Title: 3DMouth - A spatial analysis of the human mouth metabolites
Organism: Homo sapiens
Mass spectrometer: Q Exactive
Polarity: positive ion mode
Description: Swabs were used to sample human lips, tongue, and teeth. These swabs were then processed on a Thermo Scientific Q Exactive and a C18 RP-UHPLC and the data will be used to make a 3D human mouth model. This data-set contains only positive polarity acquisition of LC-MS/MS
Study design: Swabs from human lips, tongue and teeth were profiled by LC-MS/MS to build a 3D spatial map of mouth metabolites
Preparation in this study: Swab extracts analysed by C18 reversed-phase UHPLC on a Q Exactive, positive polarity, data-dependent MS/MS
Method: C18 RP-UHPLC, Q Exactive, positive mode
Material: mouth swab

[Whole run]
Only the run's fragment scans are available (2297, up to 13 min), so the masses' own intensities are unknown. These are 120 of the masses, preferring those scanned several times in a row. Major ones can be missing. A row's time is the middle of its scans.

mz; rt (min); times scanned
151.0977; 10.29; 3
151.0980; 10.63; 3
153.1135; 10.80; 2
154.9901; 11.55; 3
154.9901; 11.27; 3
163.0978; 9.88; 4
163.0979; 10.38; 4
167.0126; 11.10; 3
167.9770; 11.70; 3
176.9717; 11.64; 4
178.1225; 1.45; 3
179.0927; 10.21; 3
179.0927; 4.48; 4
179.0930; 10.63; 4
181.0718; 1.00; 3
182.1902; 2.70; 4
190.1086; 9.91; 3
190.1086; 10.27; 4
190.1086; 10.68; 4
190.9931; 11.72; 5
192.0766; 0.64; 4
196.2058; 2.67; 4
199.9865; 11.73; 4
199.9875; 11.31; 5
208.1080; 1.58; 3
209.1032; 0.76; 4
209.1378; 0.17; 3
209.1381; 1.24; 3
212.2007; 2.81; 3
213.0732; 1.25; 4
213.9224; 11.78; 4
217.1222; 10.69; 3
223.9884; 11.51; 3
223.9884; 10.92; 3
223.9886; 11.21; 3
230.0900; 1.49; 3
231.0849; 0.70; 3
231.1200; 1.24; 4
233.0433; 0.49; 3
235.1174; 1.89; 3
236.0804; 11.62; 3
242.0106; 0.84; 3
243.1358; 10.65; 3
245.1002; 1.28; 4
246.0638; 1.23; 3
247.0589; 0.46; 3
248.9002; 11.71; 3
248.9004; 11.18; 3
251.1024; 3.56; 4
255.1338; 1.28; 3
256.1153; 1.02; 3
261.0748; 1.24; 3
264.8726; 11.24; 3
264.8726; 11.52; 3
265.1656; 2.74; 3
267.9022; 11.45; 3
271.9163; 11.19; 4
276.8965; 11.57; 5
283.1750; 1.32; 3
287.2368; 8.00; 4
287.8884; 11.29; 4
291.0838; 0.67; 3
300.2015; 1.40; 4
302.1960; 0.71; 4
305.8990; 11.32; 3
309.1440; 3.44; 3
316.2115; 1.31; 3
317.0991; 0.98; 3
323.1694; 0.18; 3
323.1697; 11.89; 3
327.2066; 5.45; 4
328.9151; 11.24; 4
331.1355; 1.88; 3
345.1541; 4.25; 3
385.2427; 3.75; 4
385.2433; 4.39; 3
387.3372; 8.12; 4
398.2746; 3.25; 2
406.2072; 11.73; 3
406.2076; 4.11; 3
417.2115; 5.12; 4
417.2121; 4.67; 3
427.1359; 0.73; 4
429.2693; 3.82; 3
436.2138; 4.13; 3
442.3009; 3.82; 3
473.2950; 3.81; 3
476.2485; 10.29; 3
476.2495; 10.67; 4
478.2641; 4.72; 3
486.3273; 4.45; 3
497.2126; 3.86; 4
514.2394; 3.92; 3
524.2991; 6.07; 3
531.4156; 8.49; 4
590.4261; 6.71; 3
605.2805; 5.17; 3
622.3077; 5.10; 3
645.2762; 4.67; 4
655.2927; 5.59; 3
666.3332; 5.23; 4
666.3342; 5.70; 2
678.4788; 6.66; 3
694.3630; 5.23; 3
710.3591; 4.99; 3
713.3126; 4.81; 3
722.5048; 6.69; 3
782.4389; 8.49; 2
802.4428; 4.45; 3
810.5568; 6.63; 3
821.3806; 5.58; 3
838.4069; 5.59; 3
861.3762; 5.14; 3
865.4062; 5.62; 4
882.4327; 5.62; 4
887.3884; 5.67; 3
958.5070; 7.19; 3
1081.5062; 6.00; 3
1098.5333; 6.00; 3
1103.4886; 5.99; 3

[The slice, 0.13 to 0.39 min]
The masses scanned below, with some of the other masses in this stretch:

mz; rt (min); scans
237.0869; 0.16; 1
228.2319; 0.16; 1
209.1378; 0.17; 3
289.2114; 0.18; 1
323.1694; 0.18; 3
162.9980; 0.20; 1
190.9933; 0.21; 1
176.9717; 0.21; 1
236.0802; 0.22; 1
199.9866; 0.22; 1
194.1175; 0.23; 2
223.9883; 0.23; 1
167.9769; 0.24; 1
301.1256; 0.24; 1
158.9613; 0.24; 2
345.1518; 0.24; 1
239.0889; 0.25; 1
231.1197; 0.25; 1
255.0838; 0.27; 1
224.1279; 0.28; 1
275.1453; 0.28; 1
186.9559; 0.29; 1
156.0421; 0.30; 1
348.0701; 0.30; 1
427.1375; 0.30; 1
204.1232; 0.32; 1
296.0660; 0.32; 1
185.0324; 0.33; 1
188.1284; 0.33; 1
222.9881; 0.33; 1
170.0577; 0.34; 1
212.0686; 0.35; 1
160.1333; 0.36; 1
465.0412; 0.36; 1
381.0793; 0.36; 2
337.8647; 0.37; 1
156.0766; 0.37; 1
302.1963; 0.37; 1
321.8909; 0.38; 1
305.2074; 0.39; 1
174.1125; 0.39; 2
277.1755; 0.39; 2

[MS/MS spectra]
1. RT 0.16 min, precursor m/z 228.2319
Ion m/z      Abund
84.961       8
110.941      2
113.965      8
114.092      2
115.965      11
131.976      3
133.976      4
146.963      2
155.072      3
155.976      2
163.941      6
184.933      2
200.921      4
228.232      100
Reads as inorganic or metal-containing ion. (p = 0.80)

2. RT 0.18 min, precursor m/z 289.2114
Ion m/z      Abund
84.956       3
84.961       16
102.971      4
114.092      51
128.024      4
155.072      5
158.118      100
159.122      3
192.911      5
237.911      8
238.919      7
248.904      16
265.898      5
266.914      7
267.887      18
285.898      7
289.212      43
Likely formula C14H28N2O4 ([M+H]+, ion C14H29N2O4+). (p = 0.74).
Annotated peaks: m/z 289.212 precursor; m/z 158.118 C8H16NO2+; m/z 114.092 C6H12NO+

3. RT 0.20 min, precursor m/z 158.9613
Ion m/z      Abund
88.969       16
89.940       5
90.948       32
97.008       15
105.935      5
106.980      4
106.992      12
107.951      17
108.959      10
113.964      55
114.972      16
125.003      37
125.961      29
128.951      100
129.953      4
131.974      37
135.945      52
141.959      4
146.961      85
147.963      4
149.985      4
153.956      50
Reads as salt cluster ion. (p = 0.80)

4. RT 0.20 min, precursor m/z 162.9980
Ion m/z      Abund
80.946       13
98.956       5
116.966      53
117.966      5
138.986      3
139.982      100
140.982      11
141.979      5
Reads as inorganic or metal-containing ion. (p = 0.80)

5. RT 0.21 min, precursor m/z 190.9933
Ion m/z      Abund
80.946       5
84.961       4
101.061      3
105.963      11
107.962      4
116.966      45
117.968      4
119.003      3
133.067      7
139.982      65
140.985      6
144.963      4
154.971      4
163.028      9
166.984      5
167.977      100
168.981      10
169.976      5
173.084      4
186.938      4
Reads as inorganic or metal-containing ion. (p = 0.80)

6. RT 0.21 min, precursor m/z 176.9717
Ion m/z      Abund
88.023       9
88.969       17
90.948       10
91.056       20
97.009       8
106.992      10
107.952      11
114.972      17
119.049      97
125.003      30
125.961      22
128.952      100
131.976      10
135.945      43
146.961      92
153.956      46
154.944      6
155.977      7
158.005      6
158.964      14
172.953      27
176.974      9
Reads as inorganic or metal-containing ion. (p = 0.80)

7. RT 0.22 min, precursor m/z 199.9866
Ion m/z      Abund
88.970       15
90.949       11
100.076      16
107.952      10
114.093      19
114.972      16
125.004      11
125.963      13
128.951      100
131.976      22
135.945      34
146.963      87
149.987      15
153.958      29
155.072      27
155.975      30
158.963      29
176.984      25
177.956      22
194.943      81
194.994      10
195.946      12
Reads as inorganic or metal-containing ion. (p = 0.80)

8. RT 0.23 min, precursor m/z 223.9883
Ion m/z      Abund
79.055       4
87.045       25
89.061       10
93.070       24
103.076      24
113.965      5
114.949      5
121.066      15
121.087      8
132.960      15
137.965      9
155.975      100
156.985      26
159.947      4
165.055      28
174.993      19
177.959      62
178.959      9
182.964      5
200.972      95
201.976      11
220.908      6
Reads as inorganic or metal-containing ion. (p = 0.80)

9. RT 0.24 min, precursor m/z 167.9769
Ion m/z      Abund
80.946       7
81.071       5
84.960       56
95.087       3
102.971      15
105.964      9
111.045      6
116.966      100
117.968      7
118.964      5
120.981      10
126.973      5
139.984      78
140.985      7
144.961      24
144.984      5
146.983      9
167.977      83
Reads as inorganic or metal-containing ion. (p = 0.80)

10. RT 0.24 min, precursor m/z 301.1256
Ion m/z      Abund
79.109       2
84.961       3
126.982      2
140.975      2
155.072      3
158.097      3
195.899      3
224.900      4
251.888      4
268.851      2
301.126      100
Best ion formula, uncertain: C12H22NaO7+. A better scan would help confirm this.

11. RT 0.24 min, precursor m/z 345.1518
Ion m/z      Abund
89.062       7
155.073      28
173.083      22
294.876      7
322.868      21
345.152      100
Best ion formula, uncertain: C14H26NaO8+. This ion alone may not settle the call.

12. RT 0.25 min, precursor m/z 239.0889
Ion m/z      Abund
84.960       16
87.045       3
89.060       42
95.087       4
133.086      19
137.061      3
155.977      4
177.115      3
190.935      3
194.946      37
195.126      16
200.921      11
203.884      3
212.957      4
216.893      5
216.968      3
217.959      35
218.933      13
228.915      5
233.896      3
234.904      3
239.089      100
Best ion formula, uncertain: C10H16NaO5+. This ion alone may not settle the call.

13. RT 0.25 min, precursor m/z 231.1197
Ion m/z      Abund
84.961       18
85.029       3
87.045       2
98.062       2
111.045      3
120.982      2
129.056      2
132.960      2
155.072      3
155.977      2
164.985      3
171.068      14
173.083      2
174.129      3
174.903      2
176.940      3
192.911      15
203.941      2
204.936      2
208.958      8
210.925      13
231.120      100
Best ion formula, uncertain: C9H20NaO5+. A better scan would help confirm this.

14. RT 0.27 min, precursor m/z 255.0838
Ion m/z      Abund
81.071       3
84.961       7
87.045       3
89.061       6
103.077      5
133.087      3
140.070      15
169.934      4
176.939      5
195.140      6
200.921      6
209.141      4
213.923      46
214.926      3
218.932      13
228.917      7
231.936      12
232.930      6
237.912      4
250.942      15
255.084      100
Best ion formula, uncertain: C10H16NaO6+. This ion alone may not settle the call.

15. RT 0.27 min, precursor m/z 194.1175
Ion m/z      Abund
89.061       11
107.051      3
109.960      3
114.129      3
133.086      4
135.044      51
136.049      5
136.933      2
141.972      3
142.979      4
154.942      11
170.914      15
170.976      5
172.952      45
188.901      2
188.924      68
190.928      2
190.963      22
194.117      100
Composition C11H16NO2+; not identified further. A better scan would help confirm this.

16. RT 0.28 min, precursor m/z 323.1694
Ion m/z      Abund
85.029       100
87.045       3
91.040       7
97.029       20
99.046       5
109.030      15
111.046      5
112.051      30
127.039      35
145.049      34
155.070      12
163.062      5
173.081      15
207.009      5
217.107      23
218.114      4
Likely formula C14H26O8 ([M+H]+, ion C14H27O8+). (p = 0.74).
Annotated peaks: m/z 217.107 C10H17O5+; m/z 145.049 C6H9O4+; m/z 127.039 C6H7O3+; m/z 111.046 C6H7O2+; m/z 109.030 C6H5O2+; m/z 99.046 C5H7O2+; m/z 97.029 C5H5O2+; m/z 91.040 C3H7O3+; m/z 85.029 C4H5O2+

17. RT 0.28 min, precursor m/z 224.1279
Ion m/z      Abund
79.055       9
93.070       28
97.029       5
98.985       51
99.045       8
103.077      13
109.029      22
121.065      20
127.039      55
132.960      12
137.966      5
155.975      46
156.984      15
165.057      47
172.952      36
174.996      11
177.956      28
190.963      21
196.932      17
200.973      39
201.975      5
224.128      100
Best ion formula, uncertain: C12H18NO3+. Some main peaks are unassigned, so the spectrum may be mixed.

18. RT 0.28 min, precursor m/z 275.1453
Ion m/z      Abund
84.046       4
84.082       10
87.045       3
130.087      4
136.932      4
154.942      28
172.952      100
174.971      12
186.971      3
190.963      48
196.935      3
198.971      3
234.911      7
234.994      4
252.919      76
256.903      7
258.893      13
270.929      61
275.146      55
Composition C11H24NaO6+; not identified further. This ion alone may not settle the call. Some main peaks are unassigned, so the spectrum may be mixed.

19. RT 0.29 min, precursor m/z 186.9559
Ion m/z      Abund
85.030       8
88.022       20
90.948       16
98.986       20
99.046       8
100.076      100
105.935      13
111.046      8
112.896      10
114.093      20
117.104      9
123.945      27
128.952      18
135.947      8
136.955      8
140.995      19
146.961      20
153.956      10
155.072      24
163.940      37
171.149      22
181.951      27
Reads as inorganic or metal-containing ion. A better scan would help confirm this. (p = 0.78)

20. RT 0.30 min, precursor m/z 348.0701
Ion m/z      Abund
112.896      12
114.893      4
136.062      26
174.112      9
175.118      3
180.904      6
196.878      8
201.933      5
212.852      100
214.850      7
Reads as inorganic or metal-containing ion. (p = 0.80)

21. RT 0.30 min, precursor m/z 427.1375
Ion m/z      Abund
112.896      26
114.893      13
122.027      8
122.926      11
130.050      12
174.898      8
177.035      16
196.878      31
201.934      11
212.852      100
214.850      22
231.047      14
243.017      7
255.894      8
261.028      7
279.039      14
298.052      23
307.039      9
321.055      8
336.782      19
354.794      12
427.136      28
Best ion formula, uncertain: C18H28KO9+. This ion alone may not settle the call. Some main peaks are unassigned, so the spectrum may be mixed.

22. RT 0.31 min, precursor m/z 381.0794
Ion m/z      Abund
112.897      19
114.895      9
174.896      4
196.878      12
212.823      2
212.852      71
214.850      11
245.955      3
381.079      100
Reads as inorganic or metal-containing ion. (p = 0.80)

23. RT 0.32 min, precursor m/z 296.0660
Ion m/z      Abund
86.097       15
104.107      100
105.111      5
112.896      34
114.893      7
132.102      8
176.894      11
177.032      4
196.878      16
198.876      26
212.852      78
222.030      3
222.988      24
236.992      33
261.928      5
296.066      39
Likely Glycero-3-phosphocholine, C[N+](C)(C)CCOP(=O)([O-])OCC(O)CO (C8H20NO6P, [M+K]+). Some main peaks are unassigned, so the spectrum may be mixed.

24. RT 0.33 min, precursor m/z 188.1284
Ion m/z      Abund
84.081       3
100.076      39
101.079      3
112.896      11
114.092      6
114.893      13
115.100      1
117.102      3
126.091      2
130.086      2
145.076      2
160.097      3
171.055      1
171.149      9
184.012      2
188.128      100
Best ion formula, uncertain: C9H18NO3+. (p = 0.76).
Annotated peaks: m/z 188.128 precursor; m/z 160.097 C7H14NO3+ (loss of C2H4); m/z 130.086 C6H12NO2+ (loss of C3H6O); m/z 114.092 C6H12NO+ (loss of C3H6O2); m/z 100.076 C5H10NO+ (loss of C4H8O2); m/z 84.081 C5H10N+

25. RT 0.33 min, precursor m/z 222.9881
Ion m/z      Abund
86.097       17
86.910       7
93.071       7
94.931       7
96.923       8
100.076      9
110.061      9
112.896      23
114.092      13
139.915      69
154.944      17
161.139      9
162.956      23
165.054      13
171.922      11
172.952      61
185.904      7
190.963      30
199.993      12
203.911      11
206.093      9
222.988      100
Reads as inorganic or metal-containing ion. (p = 0.80)

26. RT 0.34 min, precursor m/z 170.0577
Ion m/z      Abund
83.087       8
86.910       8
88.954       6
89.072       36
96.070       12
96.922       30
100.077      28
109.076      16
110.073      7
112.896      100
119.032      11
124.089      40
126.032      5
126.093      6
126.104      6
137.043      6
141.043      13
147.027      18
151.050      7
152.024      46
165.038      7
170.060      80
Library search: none. Formula: undetermined.

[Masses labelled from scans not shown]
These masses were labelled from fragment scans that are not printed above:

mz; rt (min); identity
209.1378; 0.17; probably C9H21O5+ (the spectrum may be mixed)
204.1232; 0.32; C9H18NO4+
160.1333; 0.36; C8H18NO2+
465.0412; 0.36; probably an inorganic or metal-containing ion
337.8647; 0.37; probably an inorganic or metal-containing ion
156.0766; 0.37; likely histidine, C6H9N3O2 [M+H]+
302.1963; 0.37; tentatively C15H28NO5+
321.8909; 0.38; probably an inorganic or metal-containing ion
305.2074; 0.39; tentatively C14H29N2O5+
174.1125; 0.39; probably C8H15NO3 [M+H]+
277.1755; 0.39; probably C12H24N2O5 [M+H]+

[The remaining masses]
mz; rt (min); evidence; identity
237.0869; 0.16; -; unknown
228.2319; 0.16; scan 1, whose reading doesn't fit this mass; unknown
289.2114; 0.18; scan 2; probably C14H28N2O4 [M+H]+
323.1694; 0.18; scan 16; probably C14H26O8 [M+H]+
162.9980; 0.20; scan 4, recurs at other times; probably an inorganic or metal-containing ion (perhaps background, or a peak's tail)
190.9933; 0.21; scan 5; probably an inorganic or metal-containing ion
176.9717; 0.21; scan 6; probably an inorganic or metal-containing ion
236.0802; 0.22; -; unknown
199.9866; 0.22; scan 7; probably an inorganic or metal-containing ion
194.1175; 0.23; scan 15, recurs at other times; probably C11H16NO2+ (perhaps background, or a peak's tail)
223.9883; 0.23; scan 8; probably an inorganic or metal-containing ion
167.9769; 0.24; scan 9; probably an inorganic or metal-containing ion
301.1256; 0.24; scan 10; tentatively C12H22NaO7+
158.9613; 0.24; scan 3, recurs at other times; probably a salt cluster ion (perhaps background, or a peak's tail)
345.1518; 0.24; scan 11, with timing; probably [M+Na]+ of the molecule that gives 323.1694 (C14H26O8)
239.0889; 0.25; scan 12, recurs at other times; tentatively C10H16NaO5+ (perhaps background, or a peak's tail)
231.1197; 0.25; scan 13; tentatively C9H20NaO5+
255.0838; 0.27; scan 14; tentatively C10H16NaO6+
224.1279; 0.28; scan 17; tentatively C12H18NO3+ (the spectrum may be mixed)
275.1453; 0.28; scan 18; probably C11H24NaO6+ (the spectrum may be mixed)
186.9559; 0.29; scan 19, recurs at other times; probably an inorganic or metal-containing ion (perhaps background, or a peak's tail)
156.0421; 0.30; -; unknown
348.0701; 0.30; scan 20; probably an inorganic or metal-containing ion
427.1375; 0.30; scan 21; tentatively C18H28KO9+ (the spectrum may be mixed)
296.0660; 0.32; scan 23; likely Glycero-3-phosphocholine, C8H20NO6P [M+K]+ (the spectrum may be mixed)
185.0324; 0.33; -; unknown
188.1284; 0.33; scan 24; tentatively C9H18NO3+
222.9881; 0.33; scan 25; probably an inorganic or metal-containing ion
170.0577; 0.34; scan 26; unknown
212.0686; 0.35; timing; probably [M+K]+ of the molecule that gives 174.1125 (C8H15NO3)
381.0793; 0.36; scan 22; probably an inorganic or metal-containing ion

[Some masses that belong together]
- At 0.18 min, 2 masses probably come from one molecule, C14H26O8: 323.1694 [M+H]+ and 345.1518 [M+Na]+.
- At 0.39 min, 2 masses probably come from one molecule, C8H15NO3: 174.1125 [M+H]+ and 212.0686 [M+K]+.